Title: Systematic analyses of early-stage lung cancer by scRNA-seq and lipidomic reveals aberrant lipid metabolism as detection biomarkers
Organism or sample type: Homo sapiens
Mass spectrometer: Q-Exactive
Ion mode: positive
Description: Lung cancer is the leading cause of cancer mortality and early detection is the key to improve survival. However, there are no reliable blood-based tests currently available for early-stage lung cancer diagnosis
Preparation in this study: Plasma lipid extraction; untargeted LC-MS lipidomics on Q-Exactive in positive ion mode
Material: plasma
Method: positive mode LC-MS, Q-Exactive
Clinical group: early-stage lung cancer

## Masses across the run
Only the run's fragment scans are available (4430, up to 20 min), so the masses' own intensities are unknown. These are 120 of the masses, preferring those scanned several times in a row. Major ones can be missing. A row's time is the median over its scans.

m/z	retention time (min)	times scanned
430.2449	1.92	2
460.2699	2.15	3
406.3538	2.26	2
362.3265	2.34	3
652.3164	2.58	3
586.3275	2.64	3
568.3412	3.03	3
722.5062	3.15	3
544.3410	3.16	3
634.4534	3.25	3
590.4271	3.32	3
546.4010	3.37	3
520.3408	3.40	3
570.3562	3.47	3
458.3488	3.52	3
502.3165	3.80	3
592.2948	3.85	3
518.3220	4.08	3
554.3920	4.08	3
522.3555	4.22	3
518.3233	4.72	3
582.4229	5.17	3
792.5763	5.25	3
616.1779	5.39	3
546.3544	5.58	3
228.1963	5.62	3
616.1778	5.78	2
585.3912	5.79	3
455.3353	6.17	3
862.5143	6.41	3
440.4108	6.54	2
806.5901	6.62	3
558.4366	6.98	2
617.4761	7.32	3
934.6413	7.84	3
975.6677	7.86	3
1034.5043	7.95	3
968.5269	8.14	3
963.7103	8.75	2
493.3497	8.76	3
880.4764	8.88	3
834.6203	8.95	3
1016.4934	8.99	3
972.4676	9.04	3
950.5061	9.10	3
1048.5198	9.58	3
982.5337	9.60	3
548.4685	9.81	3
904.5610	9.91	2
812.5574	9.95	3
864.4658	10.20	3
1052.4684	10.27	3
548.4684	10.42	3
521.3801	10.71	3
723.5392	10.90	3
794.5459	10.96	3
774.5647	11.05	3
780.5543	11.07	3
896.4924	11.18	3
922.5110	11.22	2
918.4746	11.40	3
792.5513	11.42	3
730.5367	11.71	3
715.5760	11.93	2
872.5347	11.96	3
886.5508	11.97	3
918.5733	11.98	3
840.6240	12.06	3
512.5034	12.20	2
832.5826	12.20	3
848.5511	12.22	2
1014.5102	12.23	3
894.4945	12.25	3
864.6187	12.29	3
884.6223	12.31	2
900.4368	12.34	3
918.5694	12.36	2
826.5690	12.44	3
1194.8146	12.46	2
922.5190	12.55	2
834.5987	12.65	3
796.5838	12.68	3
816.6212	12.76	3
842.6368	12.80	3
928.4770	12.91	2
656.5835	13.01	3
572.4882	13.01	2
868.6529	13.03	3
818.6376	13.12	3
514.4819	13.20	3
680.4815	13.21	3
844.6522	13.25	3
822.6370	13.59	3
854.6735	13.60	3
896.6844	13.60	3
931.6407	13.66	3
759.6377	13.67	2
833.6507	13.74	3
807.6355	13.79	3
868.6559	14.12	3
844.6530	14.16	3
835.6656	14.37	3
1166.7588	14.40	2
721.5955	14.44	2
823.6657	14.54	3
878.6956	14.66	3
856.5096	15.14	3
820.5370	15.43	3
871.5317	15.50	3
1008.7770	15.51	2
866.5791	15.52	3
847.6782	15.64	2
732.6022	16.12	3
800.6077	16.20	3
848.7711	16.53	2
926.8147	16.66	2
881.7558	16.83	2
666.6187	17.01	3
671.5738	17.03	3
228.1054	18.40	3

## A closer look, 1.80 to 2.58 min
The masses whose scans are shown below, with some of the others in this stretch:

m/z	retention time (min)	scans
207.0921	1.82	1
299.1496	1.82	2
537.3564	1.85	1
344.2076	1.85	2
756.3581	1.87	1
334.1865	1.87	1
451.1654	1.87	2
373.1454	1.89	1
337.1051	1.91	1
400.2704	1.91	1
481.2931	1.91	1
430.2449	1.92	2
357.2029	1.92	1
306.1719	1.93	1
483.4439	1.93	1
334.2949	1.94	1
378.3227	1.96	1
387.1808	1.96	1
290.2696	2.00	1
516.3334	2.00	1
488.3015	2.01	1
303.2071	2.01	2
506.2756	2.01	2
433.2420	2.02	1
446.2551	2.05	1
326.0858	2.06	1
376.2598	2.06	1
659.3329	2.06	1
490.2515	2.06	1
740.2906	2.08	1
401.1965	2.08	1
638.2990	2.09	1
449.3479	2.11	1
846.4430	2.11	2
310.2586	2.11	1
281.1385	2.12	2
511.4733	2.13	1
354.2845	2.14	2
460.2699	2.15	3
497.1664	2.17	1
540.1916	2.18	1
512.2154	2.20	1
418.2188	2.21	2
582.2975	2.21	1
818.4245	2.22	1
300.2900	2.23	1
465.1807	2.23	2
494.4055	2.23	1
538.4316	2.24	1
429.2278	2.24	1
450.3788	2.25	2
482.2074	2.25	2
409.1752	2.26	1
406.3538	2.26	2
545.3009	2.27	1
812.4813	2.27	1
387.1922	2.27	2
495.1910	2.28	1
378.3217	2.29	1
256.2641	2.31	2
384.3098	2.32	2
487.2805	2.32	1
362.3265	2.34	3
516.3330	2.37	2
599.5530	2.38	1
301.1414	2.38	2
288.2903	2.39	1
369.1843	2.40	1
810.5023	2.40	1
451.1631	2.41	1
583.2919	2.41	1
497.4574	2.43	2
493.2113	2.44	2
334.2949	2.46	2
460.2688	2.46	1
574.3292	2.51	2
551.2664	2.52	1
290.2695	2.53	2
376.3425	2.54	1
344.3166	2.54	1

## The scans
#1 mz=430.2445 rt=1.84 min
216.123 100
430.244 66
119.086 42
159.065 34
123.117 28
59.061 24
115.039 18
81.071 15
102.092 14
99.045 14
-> [M+H]+ of C21H35NO8, probably COC(=O)CCC(=O)OCCN1C(C)(C)CC(OC(=O)CCC(=O)OC)CC1(C)C. (p = 0.74).
Possible structures for C21H35NO8 [M+H]+ (probability):
  COC(=O)CCC(=O)OCCN1C(C)(C)CC(OC(=O)CCC(=O)OC)CC1(C)C (74%)
  other (26%)
Annotated peaks:
  81.071 = C6H9+
  99.045 = C5H7O2+
  102.092 = C5H12NO+
  115.039 = C5H7O3+ (*C(=O)CCC(=O)OC)
  119.086 = C9H11+
  123.117 = C9H15+
  159.065 = C7H11O4+ (*CCOC(=O)CCC(=O)OC)
  216.123 = C10H18NO4+
  430.244 = C21H36NO8+ precursor

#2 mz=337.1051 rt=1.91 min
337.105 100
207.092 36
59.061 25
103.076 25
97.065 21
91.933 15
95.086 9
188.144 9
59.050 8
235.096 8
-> Likely formula C15H22O6 ([M+K]+, ion C15H22KO6+). Another ion of the same compound would help confirm this. (p = 0.77).
Annotated peaks:
  59.050 = C3H7O+
  95.086 = C7H11+
  97.065 = C6H9O+
  103.076 = C5H11O2+
  235.096 = C13H15O4+
  337.105 = C15H22KO6+ precursor

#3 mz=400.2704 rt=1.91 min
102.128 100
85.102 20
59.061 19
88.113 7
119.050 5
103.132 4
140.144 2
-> Fragments with one fitting formula: 102.128 C6H16N+, 88.113 C5H14N+, 85.102 C6H13+, 59.061 C2H7N2+. Ranked ion formulas (unconfirmed): C22H34N5O2+ 0.28. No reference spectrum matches.

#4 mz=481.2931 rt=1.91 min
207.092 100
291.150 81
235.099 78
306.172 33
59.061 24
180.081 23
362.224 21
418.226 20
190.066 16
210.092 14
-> Likely formula C26H33N5O3 ([M+NH4]+, ion C26H37N6O3+). (p = 0.91).
Possible structures for C26H33N5O3 [M+NH4]+ (probability):
  CCCCC(=O)N(Cc1ccc(-c2ccccc2-c2nn[nH]n2)cc1)C(C(=O)OCC)C(C)C (48%)
  CCCCC(=O)N(Cc1ccc(-c2ccccc2-c2nn[nH]n2)cc1)C(CCC)C(=O)OCC (3%)
  other (49%)
Annotated peaks:
  59.061 = C2H7N2+
  180.081 = C13H10N+
  190.066 = C14H8N+
  207.092 = C14H11N2+
  210.092 = C14H12NO+
  235.099 = C14H11N4+
  291.150 = C19H19N2O+ loss of C7H18N4O2
  306.172 = C18H20N5+ loss of C8H17NO3
  362.224 = C23H28N3O+ loss of C3H9N3O2
  418.226 = C24H28N5O2+

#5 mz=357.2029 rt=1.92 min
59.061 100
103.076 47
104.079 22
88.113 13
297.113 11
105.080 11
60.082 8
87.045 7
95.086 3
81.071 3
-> Tentative composition C17H29N2O6+. Another ion of the same compound would help confirm this. (p = 0.90).
Annotated peaks:
  59.061 = C2H7N2+
  60.082 = C3H10N+
  87.045 = C4H7O2+
  88.113 = C5H14N+
  103.076 = C5H11O2+

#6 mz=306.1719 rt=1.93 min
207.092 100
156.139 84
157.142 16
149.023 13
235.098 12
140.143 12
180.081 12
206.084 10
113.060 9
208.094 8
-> Tentative composition C18H20N5+. A better scan would help confirm this.

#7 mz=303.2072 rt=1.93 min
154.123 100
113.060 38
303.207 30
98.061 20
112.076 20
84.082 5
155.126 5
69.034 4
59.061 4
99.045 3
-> Likely formula C18H26N2O2 ([M+H]+, ion C18H27N2O2+). (p = 0.80).
Annotated peaks:
  69.034 = C4H5O+
  84.082 = C5H10N+
  98.061 = C5H8NO+
  112.076 = C6H10NO+ loss of C12H17NO
  113.060 = C6H9O2+ loss of C12H18N2
  154.123 = C9H16NO+ loss of C9H11NO
  303.207 = C18H27N2O2+ precursor

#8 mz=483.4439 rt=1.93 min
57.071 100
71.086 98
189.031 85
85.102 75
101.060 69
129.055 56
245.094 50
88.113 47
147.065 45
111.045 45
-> Tentative composition C30H59O4+. (p = 0.50).
Possible structures for C30H58O4 [M+H]+ (probability):
  didodecyl hexanedioate, CCCCCCCCCCCCOC(=O)CCCCC(=O)OCCCCCCCCCCCC (5%)
  bis(10-methylundecyl) hexanedioate, CC(C)CCCCCCCCCOC(=O)CCCCC(=O)OCCCCCCCCCC(C)C (5%)
  other (90%)
Annotated peaks:
  57.071 = C4H9+
  71.086 = C5H11+
  85.102 = C6H13+
  101.060 = C5H9O2+
  111.045 = C6H7O2+
  129.055 = C6H9O3+
  147.065 = C6H11O4+

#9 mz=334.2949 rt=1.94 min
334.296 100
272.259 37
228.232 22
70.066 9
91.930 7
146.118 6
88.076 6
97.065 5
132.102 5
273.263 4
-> [M+H]+ of C18H39NO4; a weak lead is 2-[2-[decyl-[2-(2-hydroxyethoxy)ethyl]amino]ethoxy]ethanol, CCCCCCCCCCN(CCOCCO)CCOCCO or something close to it. (p = 0.62). Likely class: Organonitrogen compounds.
Annotated peaks:
  70.066 = C4H8N+
  88.076 = C4H10NO+
  97.065 = C6H9O+
  132.102 = C6H14NO2+
  146.118 = C7H16NO2+ loss of C11H24O2
  228.232 = C14H30NO+ loss of C4H10O3
  272.259 = C16H34NO2+ loss of C2H6O2
  334.296 = C18H40NO4+ precursor

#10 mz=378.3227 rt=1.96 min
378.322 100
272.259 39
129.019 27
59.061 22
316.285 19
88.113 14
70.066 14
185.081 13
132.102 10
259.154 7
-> Likely CCCCCCCCCCN(CCOCCO)CCOCCOCCO or a close isomer (C20H43NO5, [M+H]+). (p = 0.75). Likely class: Organonitrogen compounds.
Annotated peaks:
  70.066 = C4H8N+
  88.113 = C5H14N+
  132.102 = C6H14NO2+
  272.259 = C16H34NO2+ loss of C4H10O3
  316.285 = C18H38NO3+ loss of C2H6O2
  378.322 = C20H44NO5+ precursor

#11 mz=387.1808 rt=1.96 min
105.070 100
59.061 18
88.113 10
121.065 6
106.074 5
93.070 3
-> Likely formula C22H26O6 ([M+H]+, ion C22H27O6+). (p = 0.90).
Possible structures for C22H26O6 [M+H]+ (probability):
  Cc1ccc(C2OC3COC(c4ccc(C)cc4)OC3C(C(O)CO)O2)cc1 (51%)
  Cc1ccc(C2OCC(C3OC(c4ccc(C)cc4)OC3C(O)CO)O2)cc1 (5%)
  Cc1ccc(C2OCC(C(O)C(O)C3COC(c4ccc(C)cc4)O3)O2)cc1 (4%)
  other (40%)
Annotated peaks:
  105.070 = C8H9+
  121.065 = C8H9O+

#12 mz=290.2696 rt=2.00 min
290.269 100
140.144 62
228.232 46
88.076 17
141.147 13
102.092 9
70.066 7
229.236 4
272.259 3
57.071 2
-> [M+H]+ of C16H35NO3; a weak lead is 2-[decyl-[2-(2-hydroxyethoxy)ethyl]amino]ethanol, CCCCCCCCCCN(CCO)CCOCCO or something close to it. (p = 0.63). Likely class: Organonitrogen compounds.
Annotated peaks:
  70.066 = C4H8N+
  88.076 = C4H10NO+
  102.092 = C5H12NO+ loss of C11H24O2
  140.144 = C9H18N+
  228.232 = C14H30NO+ loss of C2H6O2
  272.259 = C16H34NO2+ loss of H2O
  290.269 = C16H36NO3+ precursor

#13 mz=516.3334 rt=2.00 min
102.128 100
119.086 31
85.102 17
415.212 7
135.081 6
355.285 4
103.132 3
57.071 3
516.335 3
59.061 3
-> Ranked ion formulas (unconfirmed): C30H46NO6+ 0.68. Under C30H46NO6+: fragment formulas: 415.212 C24H31O6+, 355.285 C21H39O4+, 135.081 C9H11O+, 119.086 C9H11+, 102.128 C6H16N+, 85.102 C6H13+. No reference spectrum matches.

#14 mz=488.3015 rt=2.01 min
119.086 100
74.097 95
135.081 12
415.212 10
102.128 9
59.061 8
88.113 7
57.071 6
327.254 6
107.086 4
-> Ranked ion formulas (unconfirmed): C28H42NO6+ 0.66. Under C28H42NO6+: assigned product ions: 415.212 C24H31O6+, 327.254 C19H35O4+, 135.081 C9H11O+, 119.086 C9H11+, 107.086 C8H11+, 102.128 C6H16N+, 88.113 C5H14N+, 74.097 C4H12N+, 57.071 C4H9+. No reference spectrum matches.

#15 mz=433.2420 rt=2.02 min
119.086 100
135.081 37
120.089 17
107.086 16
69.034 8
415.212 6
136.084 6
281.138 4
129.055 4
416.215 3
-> Fragments with one fitting formula: 119.086 C9H11+, 107.086 C8H11+. Ranked ion formulas (unconfirmed): C20H34N4NaO5+ 0.09. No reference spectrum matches.

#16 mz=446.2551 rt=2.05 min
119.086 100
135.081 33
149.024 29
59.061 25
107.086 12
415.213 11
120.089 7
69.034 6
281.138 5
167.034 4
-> Likely formula C25H32O6 ([M+NH4]+, ion C25H36NO6+). A better scan would help confirm this. (p = 0.82).
Possible structures for C25H32O6 [M+NH4]+ (probability):
  Cc1ccc(C2OC(C(O)CO)C3OC(c4ccc(C)c(C)c4)OC(C)C3O2)cc1C (12%)
  Cc1ccc(C2OC3COC(c4ccc(C(C)C)cc4)OC3C(C(O)CO)O2)cc1C (8%)
  Cc1ccc(C2OCC3OC(c4ccc(C(C)C)cc4)OC(C(O)CO)C3O2)cc1C (5%)
  other (75%)
Annotated peaks:
  69.034 = C4H5O+
  107.086 = C8H11+
  119.086 = C9H11+
  135.081 = C9H11O+
  149.024 = C8H5O3+
  167.034 = C8H7O4+
  281.138 = C15H21O5+ loss of C10H15NO
  415.213 = C24H31O6+ loss of CH5N

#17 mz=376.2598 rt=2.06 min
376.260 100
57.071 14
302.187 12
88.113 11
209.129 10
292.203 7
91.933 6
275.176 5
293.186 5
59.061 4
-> Tentatively CC(C)(C)C(=O)Nc1cc(NC(=O)C(C)(C)C)cc(NC(=O)C(C)(C)C)c1 (C21H33N3O3, [M+H]+). (p = 0.65). Likely class: Benzene and substituted derivatives.
Possible structures for C21H33N3O3 [M+H]+ (probability):
  CC(C)(C)C(=O)Nc1cc(NC(=O)C(C)(C)C)cc(NC(=O)C(C)(C)C)c1 (65%)
  CC(C)(C)C(=O)Nc1cccc(NC(=O)C(C)(C)C)c1NC(=O)C(C)(C)C (4%)
  N-[3,5-bis(2-methylbutanoylamino)phenyl]-2-methylbutanamide, CCC(C)C(=O)Nc1cc(NC(=O)C(C)CC)cc(NC(=O)C(C)CC)c1 (4%)
  CC(C)CC(=O)Nc1cc(NC(=O)C(C)(C)C)cc(NC(=O)C(C)(C)C)c1 (3%)
  other (24%)
Annotated peaks:
  57.071 = C4H9+
  59.061 = C2H7N2+
  88.113 = C5H14N+
  209.129 = C11H17N2O2+ loss of C10H17NO
  275.176 = C16H23N2O2+ loss of C5H11NO
  292.203 = C16H26N3O2+ loss of C5H8O
  293.186 = C16H25N2O3+ loss of C5H9N
  302.187 = C17H24N3O2+ loss of C4H10O
  376.260 = C21H34N3O3+ precursor

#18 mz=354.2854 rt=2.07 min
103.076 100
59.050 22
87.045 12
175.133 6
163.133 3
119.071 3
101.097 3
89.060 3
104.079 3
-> Likely formula C17H36O6 ([M+NH4]+, ion C17H40NO6+). (p = 0.95). Likely class: Organooxygen compounds.
Possible structures for C17H36O6 [M+NH4]+ (probability):
  CCCCOCCOCCOCOCCOCCOCCCC (42%)
  other (58%)
Annotated peaks:
  59.050 = C3H7O+
  87.045 = C4H7O2+
  103.076 = C5H11O2+
  175.133 = C9H19O3+

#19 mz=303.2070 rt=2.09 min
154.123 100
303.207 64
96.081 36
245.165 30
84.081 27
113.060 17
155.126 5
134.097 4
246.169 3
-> Likely formula C18H26N2O2 ([M+H]+, ion C18H27N2O2+). (p = 0.98).
Possible structures for C18H26N2O2 [M+H]+ (probability):
  CC(=O)CCN1CCCCC1C(=O)Nc1c(C)cccc1C (in silico) (12%)
  other (88%)
Annotated peaks:
  84.081 = C5H10N+
  96.081 = C6H10N+
  113.060 = C6H9O2+ loss of C12H18N2
  154.123 = C9H16NO+ loss of C9H11NO
  245.165 = C15H21N2O+ loss of C3H6O
  303.207 = C18H27N2O2+ precursor

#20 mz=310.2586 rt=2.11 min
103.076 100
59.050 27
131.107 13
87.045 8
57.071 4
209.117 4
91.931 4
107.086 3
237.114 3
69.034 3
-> Likely formula C15H32O5 ([M+NH4]+, ion C15H36NO5+). (p = 0.97). Likely class: Organooxygen compounds.
Possible structures for C15H32O5 [M+NH4]+ (probability):
  CCCCOCCOCCOCOCCOCCCC (in silico) (19%)
  other (81%)
Annotated peaks:
  57.071 = C4H9+
  59.050 = C3H7O+
  87.045 = C4H7O2+
  103.076 = C5H11O2+
  131.107 = C7H15O2+

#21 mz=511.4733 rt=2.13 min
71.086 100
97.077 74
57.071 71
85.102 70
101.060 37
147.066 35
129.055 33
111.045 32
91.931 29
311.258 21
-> Ion formula C32H63O4+; adduct and structure open. (p = 0.97). Likely class: Fatty Acyls.
Annotated peaks:
  57.071 = C4H9+
  71.086 = C5H11+
  85.102 = C6H13+
  101.060 = C5H9O2+
  111.045 = C6H7O2+
  129.055 = C6H9O3+
  147.066 = C6H11O4+
  311.258 = C19H35O3+

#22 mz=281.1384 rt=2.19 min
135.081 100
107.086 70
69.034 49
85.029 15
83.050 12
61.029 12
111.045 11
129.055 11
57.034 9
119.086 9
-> Ion formula C15H21O5+; adduct and structure open. (p = 1.00).
Possible structures for C15H22O6 [M+H-H2O]+ (probability):
  Cc1ccc(C2OC(CO)C(O)C(C(O)CO)O2)cc1C (27%)
  Cc1ccc(C2OCC(O)C(C(O)C(O)CO)O2)cc1C (9%)
  Cc1ccc(C2OCC(O)C(C(O)C(O)CO)O2)c(C)c1 (7%)
  other (57%)
Annotated peaks:
  57.034 = C3H5O+
  61.029 = C2H5O2+
  69.034 = C4H5O+
  83.050 = C5H7O+ loss of C10H14O4
  85.029 = C4H5O2+ loss of C11H16O3
  107.086 = C8H11+ loss of C7H10O5
  111.045 = C6H7O2+ loss of C9H14O3
  119.086 = C9H11+ loss of C6H10O5
  129.055 = C6H9O3+ loss of C9H12O2
  135.081 = C9H11O+ loss of C6H10O4

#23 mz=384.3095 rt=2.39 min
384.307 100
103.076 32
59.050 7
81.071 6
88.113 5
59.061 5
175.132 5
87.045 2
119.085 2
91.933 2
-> [M+Na]+ of C20H43NO4; a weak lead is CCCCCCCCCCCCN(CCOCCO)CCOCCO or something close to it. (p = 0.50). Likely class: Organonitrogen compounds. Another ion of the same compound would help confirm this.
Annotated peaks:
  59.050 = C3H7O+
  81.071 = C6H9+
  87.045 = C4H7O2+
  88.113 = C5H14N+
  103.076 = C5H11O2+
  119.085 = C9H11+
  175.132 = C9H19O3+
  384.307 = C20H43NNaO4+ precursor

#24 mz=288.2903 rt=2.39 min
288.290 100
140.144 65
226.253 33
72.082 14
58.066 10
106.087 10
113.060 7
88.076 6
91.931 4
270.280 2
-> Ion formula C17H38NO2+; adduct and structure open. (p = 1.00).
Annotated peaks:
  58.066 = C3H8N+
  72.082 = C4H10N+
  88.076 = C4H10NO+
  106.087 = C4H12NO2+ loss of C13H26
  140.144 = C9H18N+
  226.253 = C15H32N+ loss of C2H6O2
  288.290 = C17H38NO2+ precursor

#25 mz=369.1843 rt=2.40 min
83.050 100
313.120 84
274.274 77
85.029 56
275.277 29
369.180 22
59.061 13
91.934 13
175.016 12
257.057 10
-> Tentative composition C21H25N2O4+. A better scan would help confirm this. (p = 0.64).
Annotated peaks:
  59.061 = C2H7N2+
  83.050 = C5H7O+
  85.029 = C4H5O2+
  257.057 = C13H9N2O4+ loss of C8H16
  313.120 = C17H17N2O4+ loss of C4H8
  369.180 = C21H25N2O4+ precursor

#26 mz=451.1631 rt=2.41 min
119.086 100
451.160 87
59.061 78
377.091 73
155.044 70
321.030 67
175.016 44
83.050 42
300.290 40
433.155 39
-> Losses from the precursor: H2O to 433.155. Fragments with one fitting formula: 119.086 C9H11+, 59.061 C2H7N2+. Ranked ion formulas (unconfirmed): C21H28N2O7P+ 0.42. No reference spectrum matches.

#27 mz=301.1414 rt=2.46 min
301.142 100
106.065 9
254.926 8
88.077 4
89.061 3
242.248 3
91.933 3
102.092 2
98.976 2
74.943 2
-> Fragments with one fitting formula: 106.065 C7H8N+, 89.061 C4H9O2+, 88.077 C4H10NO+. Commonly read as 89.061 (polyethylene glycol unit), though other structures fit. No confident formula. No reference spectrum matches.

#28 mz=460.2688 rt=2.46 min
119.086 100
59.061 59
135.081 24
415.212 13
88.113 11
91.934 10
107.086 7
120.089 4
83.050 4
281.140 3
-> Losses from the precursor: C2H7N to 415.212. Fragments with one fitting formula: 119.086 C9H11+, 107.086 C8H11+, 88.113 C5H14N+, 59.061 C2H7N2+. No confident formula. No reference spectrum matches.

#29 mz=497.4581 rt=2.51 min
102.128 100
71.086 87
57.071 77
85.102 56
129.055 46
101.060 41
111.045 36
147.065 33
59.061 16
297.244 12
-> Ion formula C31H61O4+; adduct and structure open. (p = 0.98). Likely class: Fatty Acyls.
Annotated peaks:
  57.071 = C4H9+
  71.086 = C5H11+
  85.102 = C6H13+
  101.060 = C5H9O2+
  111.045 = C6H7O2+
  129.055 = C6H9O3+
  147.065 = C6H11O4+
  297.244 = C18H33O3+

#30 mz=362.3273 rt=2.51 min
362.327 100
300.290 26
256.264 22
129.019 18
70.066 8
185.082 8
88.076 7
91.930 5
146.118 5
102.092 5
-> Comes out with scan 23, and the two masses fit one molecule, C20H43NO4, as [M+Na]+ there and [M+H]+ here. [M+H]+ of C20H43NO4; a weak lead is CCCCCCCCCCCCN(CCOCCO)CCOCCO or something close to it. (p = 0.53). Likely class: Organonitrogen compounds.
Annotated peaks:
  70.066 = C4H8N+
  88.076 = C4H10NO+
  102.092 = C5H12NO+
  146.118 = C7H16NO2+
  256.264 = C16H34NO+ loss of C4H10O3
  300.290 = C18H38NO2+ loss of C2H6O2
  362.327 = C20H44NO4+ precursor

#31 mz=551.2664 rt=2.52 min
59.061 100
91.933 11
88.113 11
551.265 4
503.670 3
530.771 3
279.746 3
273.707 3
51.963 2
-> Fragments with one fitting formula: 88.113 C5H14N+, 59.061 C2H7N2+. No confident formula. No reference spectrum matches.

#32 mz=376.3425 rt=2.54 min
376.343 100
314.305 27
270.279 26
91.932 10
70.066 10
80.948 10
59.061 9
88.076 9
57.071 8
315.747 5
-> Likely formula C21H45NO4 ([M+H]+, ion C21H46NO4+). (p = 0.88).
Possible structures for C21H45NO4 [M+H]+ (probability):
  CCCCCCCCCCCCCN(CCOCCO)CCOCCO (in silico) (20%)
  other (80%)
Annotated peaks:
  57.071 = C4H9+
  70.066 = C4H8N+
  88.076 = C4H10NO+
  270.279 = C17H36NO+ loss of C4H10O3
  314.305 = C19H40NO2+ loss of C2H6O2
  376.343 = C21H46NO4+ precursor

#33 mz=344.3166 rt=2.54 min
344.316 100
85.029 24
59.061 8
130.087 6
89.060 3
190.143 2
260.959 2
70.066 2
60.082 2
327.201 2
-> Tentative composition C20H42NO3+. A better scan would help confirm this. (p = 0.89).
Annotated peaks:
  60.082 = C3H10N+
  70.066 = C4H8N+
  85.029 = C4H5O2+
  130.087 = C6H12NO2+
  344.316 = C20H42NO3+ precursor

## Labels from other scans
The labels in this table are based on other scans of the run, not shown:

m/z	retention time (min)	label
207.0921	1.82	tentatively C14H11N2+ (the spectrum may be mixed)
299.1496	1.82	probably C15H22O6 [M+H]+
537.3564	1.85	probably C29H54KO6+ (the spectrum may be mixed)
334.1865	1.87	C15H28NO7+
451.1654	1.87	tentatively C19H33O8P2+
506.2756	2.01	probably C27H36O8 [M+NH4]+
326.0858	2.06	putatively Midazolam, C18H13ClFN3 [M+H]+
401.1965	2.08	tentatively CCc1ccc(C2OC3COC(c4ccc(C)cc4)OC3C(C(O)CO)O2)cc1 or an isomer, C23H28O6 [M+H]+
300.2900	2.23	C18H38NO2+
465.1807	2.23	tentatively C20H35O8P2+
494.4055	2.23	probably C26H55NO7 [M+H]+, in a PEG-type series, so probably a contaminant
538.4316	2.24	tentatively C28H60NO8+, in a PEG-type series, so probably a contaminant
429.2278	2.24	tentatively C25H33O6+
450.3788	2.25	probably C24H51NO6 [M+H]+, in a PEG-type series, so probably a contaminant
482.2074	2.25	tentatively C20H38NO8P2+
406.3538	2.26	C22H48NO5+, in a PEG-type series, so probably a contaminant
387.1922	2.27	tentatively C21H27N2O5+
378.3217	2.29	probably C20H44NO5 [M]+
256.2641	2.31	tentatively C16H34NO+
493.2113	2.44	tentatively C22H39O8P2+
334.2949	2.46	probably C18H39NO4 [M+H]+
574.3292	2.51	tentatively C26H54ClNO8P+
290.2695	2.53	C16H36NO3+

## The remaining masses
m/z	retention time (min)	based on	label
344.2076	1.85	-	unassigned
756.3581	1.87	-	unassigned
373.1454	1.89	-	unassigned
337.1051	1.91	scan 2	probably C15H22O6 [M+K]+
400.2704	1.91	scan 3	unassigned
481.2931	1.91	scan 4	probably C26H33N5O3 [M+NH4]+
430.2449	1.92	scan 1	likely COC(=O)CCC(=O)OCCN1C(C)(C)CC(OC(=O)CCC(=O)OC)CC1(C)C, C21H35NO8 [M+H]+, usually a lab contaminant
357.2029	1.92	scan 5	tentatively C17H29N2O6+
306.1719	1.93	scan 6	tentatively C18H20N5+
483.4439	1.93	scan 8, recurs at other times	tentatively C30H59O4+ (perhaps background, or a peak's tail)
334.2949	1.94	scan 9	tentatively 2-[2-[decyl-[2-(2-hydroxyethoxy)ethyl]amino]ethoxy]ethanol or an isomer, C18H39NO4 [M+H]+, usually a lab contaminant
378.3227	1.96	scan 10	likely CCCCCCCCCCN(CCOCCO)CCOCCOCCO or an isomer, C20H43NO5 [M+H]+, usually a lab contaminant
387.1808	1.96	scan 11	probably C22H26O6 [M+H]+
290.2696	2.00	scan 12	tentatively 2-[decyl-[2-(2-hydroxyethoxy)ethyl]amino]ethanol or an isomer, C16H35NO3 [M+H]+, usually a lab contaminant
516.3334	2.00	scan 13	unassigned
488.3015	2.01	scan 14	unassigned
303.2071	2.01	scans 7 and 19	probably C18H26N2O2 [M+H]+
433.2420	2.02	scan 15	unassigned
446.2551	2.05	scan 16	probably C25H32O6 [M+NH4]+
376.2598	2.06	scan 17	tentatively CC(C)(C)C(=O)Nc1cc(NC(=O)C(C)(C)C)cc(NC(=O)C(C)(C)C)c1, C21H33N3O3 [M+H]+, usually a lab contaminant
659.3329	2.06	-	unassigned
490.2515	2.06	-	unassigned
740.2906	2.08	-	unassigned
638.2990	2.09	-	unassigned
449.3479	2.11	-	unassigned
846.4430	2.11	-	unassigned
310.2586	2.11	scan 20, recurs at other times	probably C15H32O5 [M+NH4]+ (perhaps background, or a peak's tail)
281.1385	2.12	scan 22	C15H21O5+
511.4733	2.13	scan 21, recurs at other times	C32H63O4+ (perhaps background, or a peak's tail)
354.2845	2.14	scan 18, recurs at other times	probably C17H36O6 [M+NH4]+ (perhaps background, or a peak's tail)
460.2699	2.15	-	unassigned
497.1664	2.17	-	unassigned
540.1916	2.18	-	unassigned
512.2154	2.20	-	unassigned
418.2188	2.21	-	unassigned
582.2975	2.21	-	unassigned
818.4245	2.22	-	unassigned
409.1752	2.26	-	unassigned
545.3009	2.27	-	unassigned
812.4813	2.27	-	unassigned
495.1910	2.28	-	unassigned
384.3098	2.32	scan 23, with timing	probably [M+Na]+ of the molecule that gives 362.3265 (tentatively CCCCCCCCCCCCN(CCOCCO)CCOCCO or an isomer), usually a lab contaminant
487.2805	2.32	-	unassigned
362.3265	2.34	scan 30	tentatively CCCCCCCCCCCCN(CCOCCO)CCOCCO or an isomer, C20H43NO4 [M+H]+, usually a lab contaminant
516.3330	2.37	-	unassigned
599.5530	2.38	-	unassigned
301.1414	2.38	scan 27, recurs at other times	unassigned (perhaps background, or a peak's tail)
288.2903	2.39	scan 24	C17H38NO2+
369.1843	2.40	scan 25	tentatively C21H25N2O4+
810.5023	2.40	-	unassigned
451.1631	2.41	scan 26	unassigned
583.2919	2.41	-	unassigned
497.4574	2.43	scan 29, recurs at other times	C31H61O4+ (perhaps background, or a peak's tail)
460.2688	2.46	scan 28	unassigned
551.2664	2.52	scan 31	unassigned
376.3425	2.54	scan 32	probably C21H45NO4 [M+H]+
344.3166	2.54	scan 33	tentatively C20H42NO3+

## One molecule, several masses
- At 2.34 min, 2 masses probably come from one molecule, tentatively CCCCCCCCCCCCN(CCOCCO)CCOCCO or an isomer (C20H43NO4), usually a lab contaminant: 362.3265 [M+H]+ and 384.3098 [M+Na]+.